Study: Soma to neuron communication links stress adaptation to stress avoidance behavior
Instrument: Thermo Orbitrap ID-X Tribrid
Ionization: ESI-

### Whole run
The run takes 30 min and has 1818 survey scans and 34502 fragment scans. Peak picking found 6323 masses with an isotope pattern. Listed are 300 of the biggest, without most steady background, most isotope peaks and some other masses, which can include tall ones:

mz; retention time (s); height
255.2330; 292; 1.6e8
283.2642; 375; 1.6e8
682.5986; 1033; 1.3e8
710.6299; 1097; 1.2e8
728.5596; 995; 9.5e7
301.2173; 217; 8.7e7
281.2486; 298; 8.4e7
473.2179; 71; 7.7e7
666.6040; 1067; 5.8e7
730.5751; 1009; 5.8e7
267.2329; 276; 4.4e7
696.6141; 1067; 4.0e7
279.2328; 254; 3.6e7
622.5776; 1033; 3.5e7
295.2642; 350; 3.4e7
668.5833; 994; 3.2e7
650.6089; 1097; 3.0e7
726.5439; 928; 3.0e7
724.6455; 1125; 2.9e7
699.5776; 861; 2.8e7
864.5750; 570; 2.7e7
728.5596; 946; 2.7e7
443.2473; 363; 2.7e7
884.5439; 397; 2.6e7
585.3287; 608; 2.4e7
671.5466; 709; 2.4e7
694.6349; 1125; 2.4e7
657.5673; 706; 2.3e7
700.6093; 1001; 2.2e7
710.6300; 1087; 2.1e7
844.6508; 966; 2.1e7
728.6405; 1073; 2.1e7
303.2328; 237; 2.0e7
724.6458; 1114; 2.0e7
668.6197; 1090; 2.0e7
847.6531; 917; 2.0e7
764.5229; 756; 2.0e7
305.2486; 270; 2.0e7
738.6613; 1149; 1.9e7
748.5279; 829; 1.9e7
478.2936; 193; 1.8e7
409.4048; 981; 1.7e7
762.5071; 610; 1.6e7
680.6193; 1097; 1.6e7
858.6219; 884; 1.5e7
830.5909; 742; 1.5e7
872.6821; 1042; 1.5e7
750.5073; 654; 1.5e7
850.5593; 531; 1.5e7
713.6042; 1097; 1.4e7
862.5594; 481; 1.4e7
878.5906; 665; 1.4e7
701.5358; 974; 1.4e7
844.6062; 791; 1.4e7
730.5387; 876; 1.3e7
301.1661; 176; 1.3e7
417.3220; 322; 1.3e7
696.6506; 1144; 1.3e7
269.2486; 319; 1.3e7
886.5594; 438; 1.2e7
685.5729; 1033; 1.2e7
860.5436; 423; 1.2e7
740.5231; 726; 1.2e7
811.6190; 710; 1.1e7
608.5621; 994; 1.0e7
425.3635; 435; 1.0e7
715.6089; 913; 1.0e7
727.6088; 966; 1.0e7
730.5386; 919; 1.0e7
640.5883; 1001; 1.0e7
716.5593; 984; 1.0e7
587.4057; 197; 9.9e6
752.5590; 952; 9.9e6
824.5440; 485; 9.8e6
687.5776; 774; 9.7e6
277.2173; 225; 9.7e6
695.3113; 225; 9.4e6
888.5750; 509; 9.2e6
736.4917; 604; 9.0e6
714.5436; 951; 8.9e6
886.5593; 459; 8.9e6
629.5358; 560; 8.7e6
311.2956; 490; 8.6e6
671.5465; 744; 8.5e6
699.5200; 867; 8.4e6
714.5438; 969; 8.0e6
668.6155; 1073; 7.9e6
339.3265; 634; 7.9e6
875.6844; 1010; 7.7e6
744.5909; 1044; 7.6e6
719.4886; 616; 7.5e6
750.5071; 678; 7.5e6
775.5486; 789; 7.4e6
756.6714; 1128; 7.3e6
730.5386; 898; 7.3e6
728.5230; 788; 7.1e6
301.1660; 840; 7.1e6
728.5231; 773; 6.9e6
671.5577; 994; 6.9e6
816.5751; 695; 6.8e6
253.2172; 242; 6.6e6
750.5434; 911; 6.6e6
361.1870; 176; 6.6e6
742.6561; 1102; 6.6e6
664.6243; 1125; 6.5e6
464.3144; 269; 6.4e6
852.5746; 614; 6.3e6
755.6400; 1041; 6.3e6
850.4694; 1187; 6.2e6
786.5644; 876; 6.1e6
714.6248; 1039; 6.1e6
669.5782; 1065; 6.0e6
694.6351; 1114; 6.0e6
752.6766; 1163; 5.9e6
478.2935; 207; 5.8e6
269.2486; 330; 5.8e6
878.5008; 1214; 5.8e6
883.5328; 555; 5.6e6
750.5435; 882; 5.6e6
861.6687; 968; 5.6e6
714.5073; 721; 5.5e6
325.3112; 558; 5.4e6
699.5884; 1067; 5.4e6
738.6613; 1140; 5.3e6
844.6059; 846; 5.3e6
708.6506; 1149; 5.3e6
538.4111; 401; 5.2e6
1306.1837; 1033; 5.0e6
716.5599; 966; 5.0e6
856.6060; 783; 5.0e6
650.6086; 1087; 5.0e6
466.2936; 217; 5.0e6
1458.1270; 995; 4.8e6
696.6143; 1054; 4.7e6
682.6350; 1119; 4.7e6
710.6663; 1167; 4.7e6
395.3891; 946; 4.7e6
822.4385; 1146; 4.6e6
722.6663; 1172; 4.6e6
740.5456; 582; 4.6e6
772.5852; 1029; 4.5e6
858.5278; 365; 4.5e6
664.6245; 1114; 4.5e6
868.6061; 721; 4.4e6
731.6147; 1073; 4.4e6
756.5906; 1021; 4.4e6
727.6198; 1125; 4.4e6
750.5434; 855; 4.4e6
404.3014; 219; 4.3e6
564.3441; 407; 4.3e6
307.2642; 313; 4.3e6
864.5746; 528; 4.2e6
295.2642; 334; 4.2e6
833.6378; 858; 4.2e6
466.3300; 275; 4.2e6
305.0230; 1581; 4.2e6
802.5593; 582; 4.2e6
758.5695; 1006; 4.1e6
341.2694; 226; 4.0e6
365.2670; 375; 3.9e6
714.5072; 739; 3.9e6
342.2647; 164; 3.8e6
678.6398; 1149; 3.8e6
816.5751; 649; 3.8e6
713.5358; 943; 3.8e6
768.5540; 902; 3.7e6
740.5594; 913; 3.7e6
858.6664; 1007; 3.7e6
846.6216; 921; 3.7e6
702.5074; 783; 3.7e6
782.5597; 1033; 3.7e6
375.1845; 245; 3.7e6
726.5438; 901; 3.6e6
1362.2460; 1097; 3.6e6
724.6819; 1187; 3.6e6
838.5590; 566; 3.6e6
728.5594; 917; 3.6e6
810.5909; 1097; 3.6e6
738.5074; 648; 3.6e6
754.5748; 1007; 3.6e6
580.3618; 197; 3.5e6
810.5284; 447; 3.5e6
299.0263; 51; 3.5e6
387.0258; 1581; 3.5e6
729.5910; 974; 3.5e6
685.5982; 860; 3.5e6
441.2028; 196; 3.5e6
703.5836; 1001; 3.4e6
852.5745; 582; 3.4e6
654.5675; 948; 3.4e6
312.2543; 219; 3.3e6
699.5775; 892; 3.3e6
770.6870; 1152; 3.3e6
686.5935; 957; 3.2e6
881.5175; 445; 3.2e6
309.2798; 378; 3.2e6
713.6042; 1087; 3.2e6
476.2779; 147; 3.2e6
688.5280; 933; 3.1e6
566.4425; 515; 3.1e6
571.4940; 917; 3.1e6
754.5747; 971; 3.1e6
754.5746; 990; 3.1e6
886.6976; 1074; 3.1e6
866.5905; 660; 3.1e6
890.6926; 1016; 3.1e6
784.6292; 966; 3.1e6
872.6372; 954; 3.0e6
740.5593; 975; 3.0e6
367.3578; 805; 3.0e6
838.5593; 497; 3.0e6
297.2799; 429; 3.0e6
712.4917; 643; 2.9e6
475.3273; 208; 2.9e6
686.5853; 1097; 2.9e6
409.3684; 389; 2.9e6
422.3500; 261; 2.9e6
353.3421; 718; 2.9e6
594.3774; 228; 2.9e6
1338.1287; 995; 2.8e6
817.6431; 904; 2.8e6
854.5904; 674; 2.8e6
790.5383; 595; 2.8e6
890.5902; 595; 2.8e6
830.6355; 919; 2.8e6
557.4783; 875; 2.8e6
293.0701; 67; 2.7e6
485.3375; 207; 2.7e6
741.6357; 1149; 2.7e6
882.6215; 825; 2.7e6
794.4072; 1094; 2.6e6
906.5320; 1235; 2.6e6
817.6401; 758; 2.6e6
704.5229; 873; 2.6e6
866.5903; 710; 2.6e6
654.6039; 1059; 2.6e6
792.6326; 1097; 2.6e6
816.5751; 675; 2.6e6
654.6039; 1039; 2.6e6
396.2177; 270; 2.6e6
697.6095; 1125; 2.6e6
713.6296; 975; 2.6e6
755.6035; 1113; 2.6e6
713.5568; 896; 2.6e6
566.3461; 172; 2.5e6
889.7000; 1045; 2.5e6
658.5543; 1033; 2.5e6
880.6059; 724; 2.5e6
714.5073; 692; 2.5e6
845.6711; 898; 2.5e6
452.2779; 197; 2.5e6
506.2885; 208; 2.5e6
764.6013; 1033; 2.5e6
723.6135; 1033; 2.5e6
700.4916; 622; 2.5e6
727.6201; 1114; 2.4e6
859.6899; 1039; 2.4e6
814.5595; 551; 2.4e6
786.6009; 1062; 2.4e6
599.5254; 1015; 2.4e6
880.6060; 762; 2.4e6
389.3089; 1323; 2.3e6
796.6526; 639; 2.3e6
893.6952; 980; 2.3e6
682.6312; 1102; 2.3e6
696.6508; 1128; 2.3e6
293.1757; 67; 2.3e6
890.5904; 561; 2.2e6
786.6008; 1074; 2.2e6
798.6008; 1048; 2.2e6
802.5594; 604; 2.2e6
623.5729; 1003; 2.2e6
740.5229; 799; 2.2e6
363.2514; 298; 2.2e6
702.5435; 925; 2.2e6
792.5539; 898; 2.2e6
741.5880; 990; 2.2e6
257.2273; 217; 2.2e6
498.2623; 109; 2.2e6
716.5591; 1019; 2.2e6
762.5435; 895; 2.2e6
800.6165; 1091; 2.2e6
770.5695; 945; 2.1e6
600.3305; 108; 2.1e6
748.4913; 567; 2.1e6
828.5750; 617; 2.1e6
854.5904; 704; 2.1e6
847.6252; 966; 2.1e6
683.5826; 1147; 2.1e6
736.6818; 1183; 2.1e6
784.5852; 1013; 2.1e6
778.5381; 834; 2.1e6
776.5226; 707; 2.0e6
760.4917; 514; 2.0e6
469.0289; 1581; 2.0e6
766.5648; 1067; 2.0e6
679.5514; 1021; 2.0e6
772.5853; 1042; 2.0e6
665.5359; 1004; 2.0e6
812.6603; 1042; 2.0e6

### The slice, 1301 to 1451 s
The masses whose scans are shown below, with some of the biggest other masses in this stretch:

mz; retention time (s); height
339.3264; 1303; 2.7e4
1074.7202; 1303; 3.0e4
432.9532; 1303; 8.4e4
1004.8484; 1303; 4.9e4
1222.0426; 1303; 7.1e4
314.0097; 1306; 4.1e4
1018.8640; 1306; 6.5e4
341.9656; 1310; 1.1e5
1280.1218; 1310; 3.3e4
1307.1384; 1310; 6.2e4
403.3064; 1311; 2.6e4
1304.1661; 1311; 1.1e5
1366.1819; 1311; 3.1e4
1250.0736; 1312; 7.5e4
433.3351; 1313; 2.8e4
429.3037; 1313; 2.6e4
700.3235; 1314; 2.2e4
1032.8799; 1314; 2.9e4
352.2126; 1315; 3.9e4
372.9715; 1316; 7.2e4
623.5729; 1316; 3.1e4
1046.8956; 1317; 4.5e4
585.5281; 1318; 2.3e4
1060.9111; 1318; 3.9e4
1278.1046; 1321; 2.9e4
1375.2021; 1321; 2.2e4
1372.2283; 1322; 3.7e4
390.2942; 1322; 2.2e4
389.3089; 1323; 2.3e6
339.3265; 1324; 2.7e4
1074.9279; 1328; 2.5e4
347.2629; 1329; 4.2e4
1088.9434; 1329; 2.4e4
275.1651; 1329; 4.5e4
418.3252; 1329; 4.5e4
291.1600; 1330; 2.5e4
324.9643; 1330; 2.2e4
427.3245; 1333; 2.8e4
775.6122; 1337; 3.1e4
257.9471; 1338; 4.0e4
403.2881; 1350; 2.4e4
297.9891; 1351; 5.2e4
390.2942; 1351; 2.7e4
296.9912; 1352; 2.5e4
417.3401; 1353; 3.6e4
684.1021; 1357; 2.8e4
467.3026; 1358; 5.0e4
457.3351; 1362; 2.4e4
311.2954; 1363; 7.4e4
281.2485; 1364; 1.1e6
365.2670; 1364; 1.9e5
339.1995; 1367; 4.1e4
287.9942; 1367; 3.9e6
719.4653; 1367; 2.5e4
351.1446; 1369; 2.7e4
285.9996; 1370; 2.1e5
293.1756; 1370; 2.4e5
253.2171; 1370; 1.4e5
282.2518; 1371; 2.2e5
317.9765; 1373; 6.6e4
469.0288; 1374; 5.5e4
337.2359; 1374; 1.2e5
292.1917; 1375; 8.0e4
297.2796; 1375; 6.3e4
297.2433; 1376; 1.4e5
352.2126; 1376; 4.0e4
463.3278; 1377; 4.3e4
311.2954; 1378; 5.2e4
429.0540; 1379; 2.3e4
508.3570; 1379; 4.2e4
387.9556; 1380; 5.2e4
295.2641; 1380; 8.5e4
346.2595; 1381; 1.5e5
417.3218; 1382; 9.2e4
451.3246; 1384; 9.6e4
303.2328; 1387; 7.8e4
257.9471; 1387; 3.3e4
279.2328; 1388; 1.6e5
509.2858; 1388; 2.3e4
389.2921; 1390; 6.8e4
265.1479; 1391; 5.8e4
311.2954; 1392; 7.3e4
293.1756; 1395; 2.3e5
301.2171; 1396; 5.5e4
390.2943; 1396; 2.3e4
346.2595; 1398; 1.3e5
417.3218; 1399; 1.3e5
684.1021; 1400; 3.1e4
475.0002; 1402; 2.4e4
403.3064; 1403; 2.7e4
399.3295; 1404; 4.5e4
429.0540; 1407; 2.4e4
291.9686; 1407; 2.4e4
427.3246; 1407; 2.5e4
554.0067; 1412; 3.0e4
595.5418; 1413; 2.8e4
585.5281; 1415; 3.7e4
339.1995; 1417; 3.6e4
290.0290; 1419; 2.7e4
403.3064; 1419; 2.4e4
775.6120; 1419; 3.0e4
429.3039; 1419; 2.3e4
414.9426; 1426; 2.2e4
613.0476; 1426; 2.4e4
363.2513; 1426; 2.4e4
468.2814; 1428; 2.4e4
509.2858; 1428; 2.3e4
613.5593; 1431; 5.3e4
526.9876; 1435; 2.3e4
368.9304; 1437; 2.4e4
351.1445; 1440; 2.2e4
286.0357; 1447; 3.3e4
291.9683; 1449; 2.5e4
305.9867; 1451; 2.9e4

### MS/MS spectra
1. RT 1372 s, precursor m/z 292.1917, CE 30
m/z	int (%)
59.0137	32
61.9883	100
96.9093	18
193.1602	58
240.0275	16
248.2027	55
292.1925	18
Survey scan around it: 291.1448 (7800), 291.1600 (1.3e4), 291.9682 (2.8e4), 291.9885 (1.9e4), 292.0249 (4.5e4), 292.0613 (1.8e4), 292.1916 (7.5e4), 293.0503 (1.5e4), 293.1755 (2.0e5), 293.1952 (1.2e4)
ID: Tentative composition C17H26NO3-. Another ion of the same compound would help confirm this. The spectrum may be mixed.
Peaks:
  292.1925 C17H26NO3- precursor
  248.2027 C16H26NO- (CO2 lost)
  193.1602 C13H21O- (C4H5NO2 lost)
  59.0137 C2H3O2-

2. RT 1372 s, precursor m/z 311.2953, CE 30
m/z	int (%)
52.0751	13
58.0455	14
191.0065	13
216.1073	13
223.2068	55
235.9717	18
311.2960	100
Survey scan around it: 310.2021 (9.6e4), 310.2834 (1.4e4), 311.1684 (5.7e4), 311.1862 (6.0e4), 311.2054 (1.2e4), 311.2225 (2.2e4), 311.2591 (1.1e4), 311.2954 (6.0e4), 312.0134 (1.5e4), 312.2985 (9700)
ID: Composition C20H39O2-; not identified further. The spectrum may be mixed.

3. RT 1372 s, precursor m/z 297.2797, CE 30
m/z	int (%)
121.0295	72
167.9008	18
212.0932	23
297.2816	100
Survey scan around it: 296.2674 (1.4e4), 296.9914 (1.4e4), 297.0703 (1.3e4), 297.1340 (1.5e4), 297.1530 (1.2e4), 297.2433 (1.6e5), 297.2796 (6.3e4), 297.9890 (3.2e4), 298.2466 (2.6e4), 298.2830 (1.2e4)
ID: Composition C19H37O2-; not identified further. The spectrum may be mixed.

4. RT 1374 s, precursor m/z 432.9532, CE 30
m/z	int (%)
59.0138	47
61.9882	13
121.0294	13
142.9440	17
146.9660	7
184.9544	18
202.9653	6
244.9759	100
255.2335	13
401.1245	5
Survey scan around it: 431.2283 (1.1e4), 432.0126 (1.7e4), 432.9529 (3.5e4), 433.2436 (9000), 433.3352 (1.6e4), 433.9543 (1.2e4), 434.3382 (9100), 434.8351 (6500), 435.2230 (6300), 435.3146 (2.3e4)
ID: Likely inorganic or metal-containing ion.

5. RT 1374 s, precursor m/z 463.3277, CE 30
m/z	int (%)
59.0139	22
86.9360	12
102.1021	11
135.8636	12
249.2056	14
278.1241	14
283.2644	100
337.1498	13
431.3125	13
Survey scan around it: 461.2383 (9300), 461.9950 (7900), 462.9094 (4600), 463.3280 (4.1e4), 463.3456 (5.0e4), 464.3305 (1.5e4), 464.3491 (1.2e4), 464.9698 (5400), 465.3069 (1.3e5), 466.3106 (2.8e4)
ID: Tentative composition C24H47O8-. Another ion of the same compound would help confirm this. The spectrum may be mixed.
Peaks:
  283.2644 C18H35O2-
  59.0139 C2H3O2-

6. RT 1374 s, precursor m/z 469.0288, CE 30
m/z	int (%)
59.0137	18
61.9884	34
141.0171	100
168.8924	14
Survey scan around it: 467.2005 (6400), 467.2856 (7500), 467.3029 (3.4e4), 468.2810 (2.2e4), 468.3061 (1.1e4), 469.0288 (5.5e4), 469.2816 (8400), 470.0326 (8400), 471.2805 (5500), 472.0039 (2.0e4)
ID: Reads as salt cluster ion (C12H18O12Na5-). This scan alone may not settle the call.

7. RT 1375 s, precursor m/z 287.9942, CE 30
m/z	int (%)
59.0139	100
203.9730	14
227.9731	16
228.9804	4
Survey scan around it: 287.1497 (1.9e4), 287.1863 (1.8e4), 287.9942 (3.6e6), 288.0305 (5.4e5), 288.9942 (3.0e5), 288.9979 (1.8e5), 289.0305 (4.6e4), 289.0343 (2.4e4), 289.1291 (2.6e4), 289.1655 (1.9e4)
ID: Precursor loses C2H4O2 to 227.9731. Formula candidates: C8H8N3O5P2-, score 0.64. If right, neutral C8H9N3O5P2, [M-H]-. Under C8H8N3O5P2-: assigned product ions: 227.9731 C6H4N3O3P2-, 203.9730 C4H4N3O3P2-, 59.0139 C2H3O2-.

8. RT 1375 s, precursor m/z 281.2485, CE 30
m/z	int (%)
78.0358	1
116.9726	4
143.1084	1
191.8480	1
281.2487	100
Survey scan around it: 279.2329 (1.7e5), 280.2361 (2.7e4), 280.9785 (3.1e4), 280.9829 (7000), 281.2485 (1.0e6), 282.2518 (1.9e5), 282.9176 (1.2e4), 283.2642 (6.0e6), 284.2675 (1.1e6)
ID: Tentative composition C18H33O2-.

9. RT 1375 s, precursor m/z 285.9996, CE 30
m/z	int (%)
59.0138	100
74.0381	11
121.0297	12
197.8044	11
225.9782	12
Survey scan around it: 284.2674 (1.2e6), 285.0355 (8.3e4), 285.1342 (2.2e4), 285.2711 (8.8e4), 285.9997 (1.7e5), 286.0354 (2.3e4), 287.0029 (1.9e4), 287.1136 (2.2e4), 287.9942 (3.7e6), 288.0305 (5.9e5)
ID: Precursor loses C2H4O2 to 225.9782. Formula candidates: C11H6F2NO4S-, score 0.16.

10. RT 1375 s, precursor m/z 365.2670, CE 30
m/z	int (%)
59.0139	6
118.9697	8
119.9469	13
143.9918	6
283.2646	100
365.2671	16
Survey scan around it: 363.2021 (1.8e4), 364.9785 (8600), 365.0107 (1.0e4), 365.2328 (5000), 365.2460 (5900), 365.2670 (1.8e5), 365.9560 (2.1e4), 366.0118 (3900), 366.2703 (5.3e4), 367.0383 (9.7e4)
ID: Tentative composition C20H38NaO4-. Another ion of the same compound would help confirm this.
Peaks:
  365.2671 C20H38NaO4- precursor
  283.2646 C18H35O2- (C2H3NaO2 lost)
  59.0139 C2H3O2-

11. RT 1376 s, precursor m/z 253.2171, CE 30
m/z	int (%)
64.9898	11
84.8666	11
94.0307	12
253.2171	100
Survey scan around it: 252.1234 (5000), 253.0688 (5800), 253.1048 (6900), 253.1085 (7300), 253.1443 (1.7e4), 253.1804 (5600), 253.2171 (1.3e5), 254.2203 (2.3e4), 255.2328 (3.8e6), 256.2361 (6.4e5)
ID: Tentative composition C16H29O2-.

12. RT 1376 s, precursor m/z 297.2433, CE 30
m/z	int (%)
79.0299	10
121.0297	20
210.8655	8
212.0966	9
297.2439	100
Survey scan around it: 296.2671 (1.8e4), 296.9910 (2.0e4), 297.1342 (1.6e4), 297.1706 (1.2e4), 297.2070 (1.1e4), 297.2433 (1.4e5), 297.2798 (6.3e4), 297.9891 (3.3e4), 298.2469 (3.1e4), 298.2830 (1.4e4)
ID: Composition C18H33O3-; not identified further. This scan alone may not settle the call. The spectrum may be mixed.

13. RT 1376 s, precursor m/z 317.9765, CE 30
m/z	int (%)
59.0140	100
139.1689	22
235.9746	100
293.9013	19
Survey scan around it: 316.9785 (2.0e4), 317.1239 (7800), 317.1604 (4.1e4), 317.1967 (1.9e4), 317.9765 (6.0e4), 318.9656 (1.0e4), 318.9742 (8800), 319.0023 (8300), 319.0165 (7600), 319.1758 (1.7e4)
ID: Reads as salt cluster ion (C6H11NO8PNaK-). This scan alone may not settle the call.

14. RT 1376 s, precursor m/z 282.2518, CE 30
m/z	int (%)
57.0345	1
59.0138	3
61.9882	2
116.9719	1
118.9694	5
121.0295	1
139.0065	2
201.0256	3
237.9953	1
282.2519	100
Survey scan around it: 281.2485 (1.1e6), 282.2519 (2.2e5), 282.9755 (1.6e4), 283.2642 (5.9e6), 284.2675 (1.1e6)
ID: Tentative composition C18H33O2-. What was isolated is the M+1 isotope of that ion.

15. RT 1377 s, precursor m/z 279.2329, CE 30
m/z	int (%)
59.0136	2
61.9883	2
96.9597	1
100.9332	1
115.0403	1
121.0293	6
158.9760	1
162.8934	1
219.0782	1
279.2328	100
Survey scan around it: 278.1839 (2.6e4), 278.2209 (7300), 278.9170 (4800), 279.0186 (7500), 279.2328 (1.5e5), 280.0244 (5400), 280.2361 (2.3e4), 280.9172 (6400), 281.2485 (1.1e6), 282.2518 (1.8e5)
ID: Composition C18H31O2-; not identified further.

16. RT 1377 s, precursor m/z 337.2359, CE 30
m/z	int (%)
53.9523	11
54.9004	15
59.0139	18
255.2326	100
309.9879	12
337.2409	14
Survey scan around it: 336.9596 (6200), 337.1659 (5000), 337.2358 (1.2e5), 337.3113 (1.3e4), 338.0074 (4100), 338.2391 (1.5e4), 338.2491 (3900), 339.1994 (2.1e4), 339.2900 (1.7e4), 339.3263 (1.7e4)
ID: Tentative composition C18H34NaO4-. Another ion of the same compound would help confirm this.
Peaks:
  255.2326 C16H31O2- (C2H3NaO2 lost)
  59.0139 C2H3O2-

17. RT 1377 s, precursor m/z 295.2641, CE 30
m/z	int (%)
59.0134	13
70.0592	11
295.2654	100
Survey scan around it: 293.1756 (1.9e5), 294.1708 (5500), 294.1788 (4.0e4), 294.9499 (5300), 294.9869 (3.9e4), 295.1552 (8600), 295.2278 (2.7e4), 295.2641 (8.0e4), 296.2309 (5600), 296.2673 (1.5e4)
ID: Tentative composition C19H35O2-. This scan alone may not settle the call. The spectrum may be mixed.
Candidates for C19H36O2 [M-H]-, with the chance of each:
  [(E)-heptadec-8-enyl] acetate, CCCCCCCCC=CCCCCCCCOC(C)=O, p=4%
  11Z-Heptadecenyl acetate, CCCCCC=CCCCCCCCCCCOC(C)=O, p=4%
  [(E)-heptadec-12-enyl] acetate, CCCCC=CCCCCCCCCCCCOC(C)=O, p=3%
  other, p=89%
Peaks:
  295.2654 C19H35O2- precursor
  59.0134 C2H3O2-

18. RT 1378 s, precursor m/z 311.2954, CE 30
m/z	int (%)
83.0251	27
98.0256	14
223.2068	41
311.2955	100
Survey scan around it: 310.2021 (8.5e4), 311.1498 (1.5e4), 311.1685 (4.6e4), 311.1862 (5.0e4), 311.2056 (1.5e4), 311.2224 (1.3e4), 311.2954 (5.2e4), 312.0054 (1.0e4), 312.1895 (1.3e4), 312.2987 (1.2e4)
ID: Composition C20H39O2-; not identified further.
Peaks:
  311.2955 C20H39O2- precursor
  223.2068 C15H27O- (C5H12O lost)

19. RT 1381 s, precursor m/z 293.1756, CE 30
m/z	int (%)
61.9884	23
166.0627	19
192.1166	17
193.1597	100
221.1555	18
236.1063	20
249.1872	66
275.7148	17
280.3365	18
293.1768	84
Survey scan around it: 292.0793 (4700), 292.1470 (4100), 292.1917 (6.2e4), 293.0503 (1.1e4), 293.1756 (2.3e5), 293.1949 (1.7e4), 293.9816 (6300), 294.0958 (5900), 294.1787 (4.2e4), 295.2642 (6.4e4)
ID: Composition C17H25O4-; not identified further.
Peaks:
  293.1768 C17H25O4- precursor
  236.1063 C13H16O4-•
  221.1555 C14H21O2- (C3H4O2 lost)
  193.1597 C13H21O-
  166.0627 C9H10O3-•

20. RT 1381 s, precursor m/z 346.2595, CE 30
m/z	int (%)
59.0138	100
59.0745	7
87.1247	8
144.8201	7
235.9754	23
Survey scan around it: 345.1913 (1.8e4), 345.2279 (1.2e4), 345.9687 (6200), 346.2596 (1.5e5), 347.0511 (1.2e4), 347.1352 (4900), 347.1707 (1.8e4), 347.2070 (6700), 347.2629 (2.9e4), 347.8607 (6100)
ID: Composition C18H36NO5-; not identified further.
Peaks:
  59.0138 C2H3O2-

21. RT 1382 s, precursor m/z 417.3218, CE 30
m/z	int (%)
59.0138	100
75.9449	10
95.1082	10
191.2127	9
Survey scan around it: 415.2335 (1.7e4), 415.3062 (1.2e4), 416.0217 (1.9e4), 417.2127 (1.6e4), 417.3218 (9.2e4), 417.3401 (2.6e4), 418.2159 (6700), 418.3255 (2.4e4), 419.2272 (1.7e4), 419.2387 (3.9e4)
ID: Composition C23H45O6-; not identified further.
Peaks:
  59.0138 C2H3O2-

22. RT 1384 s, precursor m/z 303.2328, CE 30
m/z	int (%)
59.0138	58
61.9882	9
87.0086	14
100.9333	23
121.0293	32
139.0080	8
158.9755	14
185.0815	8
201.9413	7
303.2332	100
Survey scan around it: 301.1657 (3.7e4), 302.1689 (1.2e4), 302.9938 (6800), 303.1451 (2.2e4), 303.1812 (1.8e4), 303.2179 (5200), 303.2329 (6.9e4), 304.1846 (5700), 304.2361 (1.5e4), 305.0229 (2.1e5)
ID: Composition C20H31O2-; not identified further.
Peaks:
  303.2332 C20H31O2- precursor
  121.0293 C7H5O2-
  59.0138 C2H3O2-

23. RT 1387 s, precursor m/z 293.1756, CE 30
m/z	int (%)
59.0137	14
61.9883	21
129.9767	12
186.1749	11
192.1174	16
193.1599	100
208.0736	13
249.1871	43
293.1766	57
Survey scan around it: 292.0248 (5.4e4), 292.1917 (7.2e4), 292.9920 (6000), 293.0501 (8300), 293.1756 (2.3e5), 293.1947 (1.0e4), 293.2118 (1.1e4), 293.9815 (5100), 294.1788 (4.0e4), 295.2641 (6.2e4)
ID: Composition C17H25O4-; not identified further.
Peaks:
  293.1766 C17H25O4- precursor
  208.0736 C11H12O4-•
  193.1599 C13H21O-
  59.0137 C2H3O2-

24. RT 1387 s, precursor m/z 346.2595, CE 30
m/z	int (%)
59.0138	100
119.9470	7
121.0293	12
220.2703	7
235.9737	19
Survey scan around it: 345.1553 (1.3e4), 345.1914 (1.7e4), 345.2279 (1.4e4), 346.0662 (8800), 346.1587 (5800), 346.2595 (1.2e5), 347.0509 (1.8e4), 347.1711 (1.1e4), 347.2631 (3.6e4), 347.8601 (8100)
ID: Composition C18H36NO5-; not identified further.
Candidates for C16H33NO3 [M+CH3COO]-, with the chance of each:
  Lauryl diethanolamide, CCCCCCCCCCCC(=O)N(CCO)CCO, p=28%
  N-[2-(2-hydroxyethoxy)ethyl]dodecanamide, CCCCCCCCCCCC(=O)NCCOCCO, p=4%
  other, p=68%
Peaks:
  121.0293 C7H5O2-
  59.0138 C2H3O2-

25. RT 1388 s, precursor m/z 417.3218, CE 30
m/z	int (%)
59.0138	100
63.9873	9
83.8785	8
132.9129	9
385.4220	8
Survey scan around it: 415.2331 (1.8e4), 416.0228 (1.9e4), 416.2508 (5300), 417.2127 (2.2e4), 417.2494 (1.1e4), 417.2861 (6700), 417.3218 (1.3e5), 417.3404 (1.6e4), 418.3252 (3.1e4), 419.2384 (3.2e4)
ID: Composition C23H45O6-; not identified further.
Peaks:
  59.0138 C2H3O2-

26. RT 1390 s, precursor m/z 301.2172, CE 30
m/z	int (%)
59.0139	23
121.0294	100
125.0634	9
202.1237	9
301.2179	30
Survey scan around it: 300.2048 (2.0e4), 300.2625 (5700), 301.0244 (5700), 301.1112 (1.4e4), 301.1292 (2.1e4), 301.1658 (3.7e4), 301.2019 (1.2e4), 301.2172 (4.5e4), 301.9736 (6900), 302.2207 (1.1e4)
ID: C20H29O2-; most likely C20H30O2 as [M-H]-. No structure assigned.
Peaks:
  301.2179 C20H29O2- precursor
  121.0294 C7H5O2-
  59.0139 C2H3O2-

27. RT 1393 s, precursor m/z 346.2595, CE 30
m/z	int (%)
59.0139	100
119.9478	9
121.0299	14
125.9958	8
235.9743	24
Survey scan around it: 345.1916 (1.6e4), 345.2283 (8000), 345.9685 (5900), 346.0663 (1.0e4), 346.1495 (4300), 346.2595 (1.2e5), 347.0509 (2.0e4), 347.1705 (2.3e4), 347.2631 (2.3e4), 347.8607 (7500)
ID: Composition C18H36NO5-; not identified further.
Candidates for C16H33NO3 [M+CH3COO]-, with the chance of each:
  Lauryl diethanolamide, CCCCCCCCCCCC(=O)N(CCO)CCO, p=28%
  N-[2-(2-hydroxyethoxy)ethyl]dodecanamide, CCCCCCCCCCCC(=O)NCCOCCO, p=4%
  other, p=68%
Peaks:
  121.0299 C7H5O2-
  59.0139 C2H3O2-

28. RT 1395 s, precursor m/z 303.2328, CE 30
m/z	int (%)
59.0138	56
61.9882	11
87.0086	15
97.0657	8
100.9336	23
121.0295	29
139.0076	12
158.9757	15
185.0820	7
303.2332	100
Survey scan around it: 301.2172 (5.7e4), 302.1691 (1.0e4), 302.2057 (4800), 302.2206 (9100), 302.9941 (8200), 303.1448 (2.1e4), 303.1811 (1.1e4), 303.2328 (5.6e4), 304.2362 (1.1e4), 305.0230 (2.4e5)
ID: Composition C20H31O2-; not identified further.
Peaks:
  303.2332 C20H31O2- precursor
  121.0295 C7H5O2-
  97.0657 C6H9O-
  59.0138 C2H3O2-

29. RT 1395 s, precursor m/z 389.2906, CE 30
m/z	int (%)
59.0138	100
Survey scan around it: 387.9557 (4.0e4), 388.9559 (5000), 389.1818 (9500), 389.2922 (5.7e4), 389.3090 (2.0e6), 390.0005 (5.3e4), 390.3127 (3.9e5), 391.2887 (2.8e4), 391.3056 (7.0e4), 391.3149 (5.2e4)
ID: Composition C21H41O6-; not identified further.
Peaks:
  59.0138 C2H3O2-

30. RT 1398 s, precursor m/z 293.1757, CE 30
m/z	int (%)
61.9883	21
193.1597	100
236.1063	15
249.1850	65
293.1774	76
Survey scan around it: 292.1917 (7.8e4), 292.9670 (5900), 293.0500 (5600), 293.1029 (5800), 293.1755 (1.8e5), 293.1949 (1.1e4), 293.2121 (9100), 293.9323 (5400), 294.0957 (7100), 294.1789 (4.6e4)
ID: Composition C17H25O4-; not identified further.
Peaks:
  293.1774 C17H25O4- precursor
  249.1850 C16H25O2- (CO2 lost)
  236.1063 C13H16O4-•
  193.1597 C13H21O-

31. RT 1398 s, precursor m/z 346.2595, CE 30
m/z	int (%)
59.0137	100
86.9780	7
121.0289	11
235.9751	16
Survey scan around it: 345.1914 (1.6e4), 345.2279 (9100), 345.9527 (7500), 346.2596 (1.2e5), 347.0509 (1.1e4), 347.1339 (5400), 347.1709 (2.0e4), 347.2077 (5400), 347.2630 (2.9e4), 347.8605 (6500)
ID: Composition C18H36NO5-; not identified further.
Candidates for C16H33NO3 [M+CH3COO]-, with the chance of each:
  Lauryl diethanolamide, CCCCCCCCCCCC(=O)N(CCO)CCO, p=28%
  N-[2-(2-hydroxyethoxy)ethyl]dodecanamide, CCCCCCCCCCCC(=O)NCCOCCO, p=4%
  other, p=68%
Peaks:
  121.0289 C7H5O2-
  59.0137 C2H3O2-

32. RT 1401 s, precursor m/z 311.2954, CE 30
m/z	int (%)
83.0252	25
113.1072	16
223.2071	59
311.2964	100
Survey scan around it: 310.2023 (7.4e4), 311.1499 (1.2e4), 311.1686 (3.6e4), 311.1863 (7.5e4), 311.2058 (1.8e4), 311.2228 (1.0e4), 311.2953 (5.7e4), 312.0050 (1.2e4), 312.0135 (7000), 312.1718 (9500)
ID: Composition C20H39O2-; not identified further. Class: Prenol lipids.
Peaks:
  311.2964 C20H39O2- precursor
  223.2071 C15H27O- (C5H12O lost)

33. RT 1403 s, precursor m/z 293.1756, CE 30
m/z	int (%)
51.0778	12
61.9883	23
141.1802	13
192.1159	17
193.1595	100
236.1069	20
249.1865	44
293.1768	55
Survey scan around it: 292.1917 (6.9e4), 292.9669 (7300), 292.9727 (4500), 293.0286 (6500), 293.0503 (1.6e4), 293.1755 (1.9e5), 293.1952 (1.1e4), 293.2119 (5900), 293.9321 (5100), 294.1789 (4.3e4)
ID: Composition C17H25O4-; not identified further.
Peaks:
  293.1768 C17H25O4- precursor
  249.1865 C16H25O2- (CO2 lost)
  193.1595 C13H21O-
  192.1159 C12H16O2-•

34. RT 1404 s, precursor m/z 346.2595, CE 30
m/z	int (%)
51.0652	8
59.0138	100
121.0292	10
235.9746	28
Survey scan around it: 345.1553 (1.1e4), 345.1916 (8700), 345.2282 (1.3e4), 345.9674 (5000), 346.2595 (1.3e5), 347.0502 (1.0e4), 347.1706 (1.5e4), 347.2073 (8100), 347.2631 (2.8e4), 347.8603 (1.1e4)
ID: Composition C18H36NO5-; not identified further.
Candidates for C16H33NO3 [M+CH3COO]-, with the chance of each:
  Lauryl diethanolamide, CCCCCCCCCCCC(=O)N(CCO)CCO, p=28%
  N-[2-(2-hydroxyethoxy)ethyl]dodecanamide, CCCCCCCCCCCC(=O)NCCOCCO, p=4%
  other, p=68%
Peaks:
  121.0292 C7H5O2-
  59.0138 C2H3O2-

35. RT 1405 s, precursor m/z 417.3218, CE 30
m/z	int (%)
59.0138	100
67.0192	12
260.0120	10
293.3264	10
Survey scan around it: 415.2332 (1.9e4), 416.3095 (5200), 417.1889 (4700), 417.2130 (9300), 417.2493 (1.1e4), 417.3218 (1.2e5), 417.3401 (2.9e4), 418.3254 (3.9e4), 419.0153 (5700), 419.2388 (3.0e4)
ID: Composition C23H45O6-; not identified further.
Peaks:
  67.0192 C4H3O-
  59.0138 C2H3O2-

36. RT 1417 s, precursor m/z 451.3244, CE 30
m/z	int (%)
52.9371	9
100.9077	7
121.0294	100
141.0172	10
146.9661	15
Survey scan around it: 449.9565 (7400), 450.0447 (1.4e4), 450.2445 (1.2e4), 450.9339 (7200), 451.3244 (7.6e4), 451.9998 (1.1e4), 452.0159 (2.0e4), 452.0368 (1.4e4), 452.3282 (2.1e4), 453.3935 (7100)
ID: Formula candidates: C27H47O3S-, score 0.16.

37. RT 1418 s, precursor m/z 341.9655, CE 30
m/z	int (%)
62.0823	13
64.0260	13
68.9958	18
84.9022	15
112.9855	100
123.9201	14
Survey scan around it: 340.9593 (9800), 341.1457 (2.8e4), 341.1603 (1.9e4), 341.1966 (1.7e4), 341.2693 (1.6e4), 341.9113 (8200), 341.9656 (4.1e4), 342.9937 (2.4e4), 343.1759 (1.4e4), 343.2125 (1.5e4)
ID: Likely inorganic or metal-containing ion. The spectrum may be mixed.

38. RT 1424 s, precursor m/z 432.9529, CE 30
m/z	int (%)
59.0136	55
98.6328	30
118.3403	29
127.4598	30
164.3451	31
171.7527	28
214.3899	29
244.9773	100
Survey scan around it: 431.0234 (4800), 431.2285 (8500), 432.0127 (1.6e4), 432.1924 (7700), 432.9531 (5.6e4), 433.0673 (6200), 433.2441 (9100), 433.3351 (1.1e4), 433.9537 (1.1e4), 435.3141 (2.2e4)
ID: Likely inorganic or metal-containing ion. This scan alone may not settle the call.

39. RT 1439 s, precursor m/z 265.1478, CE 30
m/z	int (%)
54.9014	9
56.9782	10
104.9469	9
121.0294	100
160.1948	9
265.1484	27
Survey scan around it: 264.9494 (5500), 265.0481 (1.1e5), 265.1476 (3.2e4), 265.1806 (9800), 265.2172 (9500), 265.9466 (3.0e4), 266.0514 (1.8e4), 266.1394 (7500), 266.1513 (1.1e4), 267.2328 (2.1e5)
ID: Unassigned. The spectrum may be mixed.

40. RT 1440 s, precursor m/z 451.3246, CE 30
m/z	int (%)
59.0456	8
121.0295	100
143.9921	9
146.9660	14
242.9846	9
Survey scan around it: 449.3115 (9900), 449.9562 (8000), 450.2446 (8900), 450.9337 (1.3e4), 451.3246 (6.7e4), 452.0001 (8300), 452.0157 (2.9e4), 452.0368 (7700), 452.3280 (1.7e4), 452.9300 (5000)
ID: Formula candidates: C27H47O3S-, score 0.14.

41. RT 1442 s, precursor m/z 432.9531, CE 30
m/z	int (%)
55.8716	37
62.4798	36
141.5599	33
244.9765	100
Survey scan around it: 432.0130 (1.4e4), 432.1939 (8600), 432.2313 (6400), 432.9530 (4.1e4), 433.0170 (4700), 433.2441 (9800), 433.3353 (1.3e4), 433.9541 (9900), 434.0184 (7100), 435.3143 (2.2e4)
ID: Likely inorganic or metal-containing ion. This scan alone may not settle the call. The spectrum may be mixed.

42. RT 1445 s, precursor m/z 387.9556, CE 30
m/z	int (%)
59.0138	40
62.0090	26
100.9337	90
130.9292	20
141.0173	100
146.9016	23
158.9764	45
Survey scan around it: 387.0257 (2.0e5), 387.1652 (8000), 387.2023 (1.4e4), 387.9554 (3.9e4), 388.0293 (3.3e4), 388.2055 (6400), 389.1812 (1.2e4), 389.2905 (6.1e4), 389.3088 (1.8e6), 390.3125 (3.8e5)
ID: Likely inorganic or metal-containing ion. This scan alone may not settle the call. The spectrum may be mixed.

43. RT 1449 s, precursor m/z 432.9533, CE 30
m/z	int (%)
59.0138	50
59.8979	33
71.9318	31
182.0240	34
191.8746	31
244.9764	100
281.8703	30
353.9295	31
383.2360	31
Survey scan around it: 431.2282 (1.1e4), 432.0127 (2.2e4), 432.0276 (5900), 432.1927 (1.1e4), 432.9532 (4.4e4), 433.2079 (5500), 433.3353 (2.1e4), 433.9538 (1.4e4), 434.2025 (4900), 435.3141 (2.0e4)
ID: Likely inorganic or metal-containing ion.

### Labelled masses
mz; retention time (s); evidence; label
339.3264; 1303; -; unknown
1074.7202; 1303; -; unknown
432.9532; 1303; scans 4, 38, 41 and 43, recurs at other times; probably an inorganic or metal-containing ion (perhaps background, or a peak's tail)
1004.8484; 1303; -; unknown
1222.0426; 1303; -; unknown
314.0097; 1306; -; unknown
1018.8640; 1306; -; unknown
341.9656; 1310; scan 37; probably an inorganic or metal-containing ion
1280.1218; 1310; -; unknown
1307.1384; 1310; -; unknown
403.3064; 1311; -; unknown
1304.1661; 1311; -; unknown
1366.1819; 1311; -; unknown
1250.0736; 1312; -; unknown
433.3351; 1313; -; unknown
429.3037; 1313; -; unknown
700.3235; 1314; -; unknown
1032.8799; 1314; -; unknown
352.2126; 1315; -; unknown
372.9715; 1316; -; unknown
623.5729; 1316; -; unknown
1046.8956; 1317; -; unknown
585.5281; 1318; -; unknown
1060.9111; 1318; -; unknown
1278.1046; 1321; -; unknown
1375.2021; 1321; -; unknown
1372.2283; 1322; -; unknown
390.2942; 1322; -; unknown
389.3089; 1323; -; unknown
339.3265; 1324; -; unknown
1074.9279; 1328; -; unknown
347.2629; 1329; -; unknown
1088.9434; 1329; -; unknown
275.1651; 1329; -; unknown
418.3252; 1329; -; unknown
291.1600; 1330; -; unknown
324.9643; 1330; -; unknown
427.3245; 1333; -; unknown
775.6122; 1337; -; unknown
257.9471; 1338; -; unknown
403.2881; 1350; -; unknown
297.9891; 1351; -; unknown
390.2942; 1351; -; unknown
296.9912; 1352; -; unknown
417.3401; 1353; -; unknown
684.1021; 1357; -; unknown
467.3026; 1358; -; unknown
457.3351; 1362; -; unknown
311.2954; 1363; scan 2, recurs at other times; probably C20H39O2- (the spectrum may be mixed) (perhaps background, or a peak's tail)
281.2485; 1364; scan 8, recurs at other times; tentatively C18H33O2- (perhaps background, or a peak's tail)
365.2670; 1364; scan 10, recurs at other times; tentatively C20H38NaO4- (perhaps background, or a peak's tail)
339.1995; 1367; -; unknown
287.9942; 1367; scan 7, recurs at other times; unknown (perhaps background, or a peak's tail)
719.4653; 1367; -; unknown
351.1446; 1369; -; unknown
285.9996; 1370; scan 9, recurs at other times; unknown (perhaps background, or a peak's tail)
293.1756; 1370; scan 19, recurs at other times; C17H25O4- (perhaps background, or a peak's tail)
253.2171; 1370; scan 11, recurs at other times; tentatively C16H29O2- (perhaps background, or a peak's tail)
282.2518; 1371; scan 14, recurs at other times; perhaps an isotope peak of C18H33O2- (perhaps background, or a peak's tail)
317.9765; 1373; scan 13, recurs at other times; probably a salt cluster ion (perhaps background, or a peak's tail)
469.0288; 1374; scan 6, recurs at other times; probably a salt cluster ion (perhaps background, or a peak's tail)
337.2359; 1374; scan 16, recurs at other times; tentatively C18H34NaO4- (perhaps background, or a peak's tail)
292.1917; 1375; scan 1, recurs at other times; tentatively C17H26NO3- (the spectrum may be mixed) (perhaps background, or a peak's tail)
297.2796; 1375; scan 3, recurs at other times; probably C19H37O2- (the spectrum may be mixed) (perhaps background, or a peak's tail)
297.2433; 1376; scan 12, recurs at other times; probably C18H33O3- (the spectrum may be mixed) (perhaps background, or a peak's tail)
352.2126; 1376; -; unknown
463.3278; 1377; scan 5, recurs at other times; tentatively C24H47O8- (the spectrum may be mixed) (perhaps background, or a peak's tail)
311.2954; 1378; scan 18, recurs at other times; C20H39O2- (perhaps background, or a peak's tail)
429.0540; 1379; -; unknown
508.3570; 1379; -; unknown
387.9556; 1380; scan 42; probably an inorganic or metal-containing ion
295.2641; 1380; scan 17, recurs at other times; tentatively C19H35O2- (the spectrum may be mixed) (perhaps background, or a peak's tail)
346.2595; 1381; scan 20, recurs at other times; C18H36NO5- (perhaps background, or a peak's tail)
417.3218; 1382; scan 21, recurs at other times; C23H45O6- (perhaps background, or a peak's tail)
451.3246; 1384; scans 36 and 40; unknown
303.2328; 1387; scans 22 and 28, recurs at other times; C20H31O2- (perhaps background, or a peak's tail)
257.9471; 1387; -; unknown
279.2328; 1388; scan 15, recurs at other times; probably C18H31O2- (perhaps background, or a peak's tail)
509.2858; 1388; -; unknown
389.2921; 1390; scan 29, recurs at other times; C21H41O6- (perhaps background, or a peak's tail)
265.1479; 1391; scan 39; unknown
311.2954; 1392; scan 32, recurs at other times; C20H39O2- (perhaps background, or a peak's tail)
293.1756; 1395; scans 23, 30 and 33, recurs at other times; C17H25O4- (perhaps background, or a peak's tail)
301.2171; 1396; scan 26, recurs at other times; probably C20H30O2 [M-H]- (perhaps background, or a peak's tail)
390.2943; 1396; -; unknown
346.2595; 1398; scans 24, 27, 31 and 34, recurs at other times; C18H36NO5- (perhaps background, or a peak's tail)
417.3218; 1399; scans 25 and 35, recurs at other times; C23H45O6- (perhaps background, or a peak's tail)
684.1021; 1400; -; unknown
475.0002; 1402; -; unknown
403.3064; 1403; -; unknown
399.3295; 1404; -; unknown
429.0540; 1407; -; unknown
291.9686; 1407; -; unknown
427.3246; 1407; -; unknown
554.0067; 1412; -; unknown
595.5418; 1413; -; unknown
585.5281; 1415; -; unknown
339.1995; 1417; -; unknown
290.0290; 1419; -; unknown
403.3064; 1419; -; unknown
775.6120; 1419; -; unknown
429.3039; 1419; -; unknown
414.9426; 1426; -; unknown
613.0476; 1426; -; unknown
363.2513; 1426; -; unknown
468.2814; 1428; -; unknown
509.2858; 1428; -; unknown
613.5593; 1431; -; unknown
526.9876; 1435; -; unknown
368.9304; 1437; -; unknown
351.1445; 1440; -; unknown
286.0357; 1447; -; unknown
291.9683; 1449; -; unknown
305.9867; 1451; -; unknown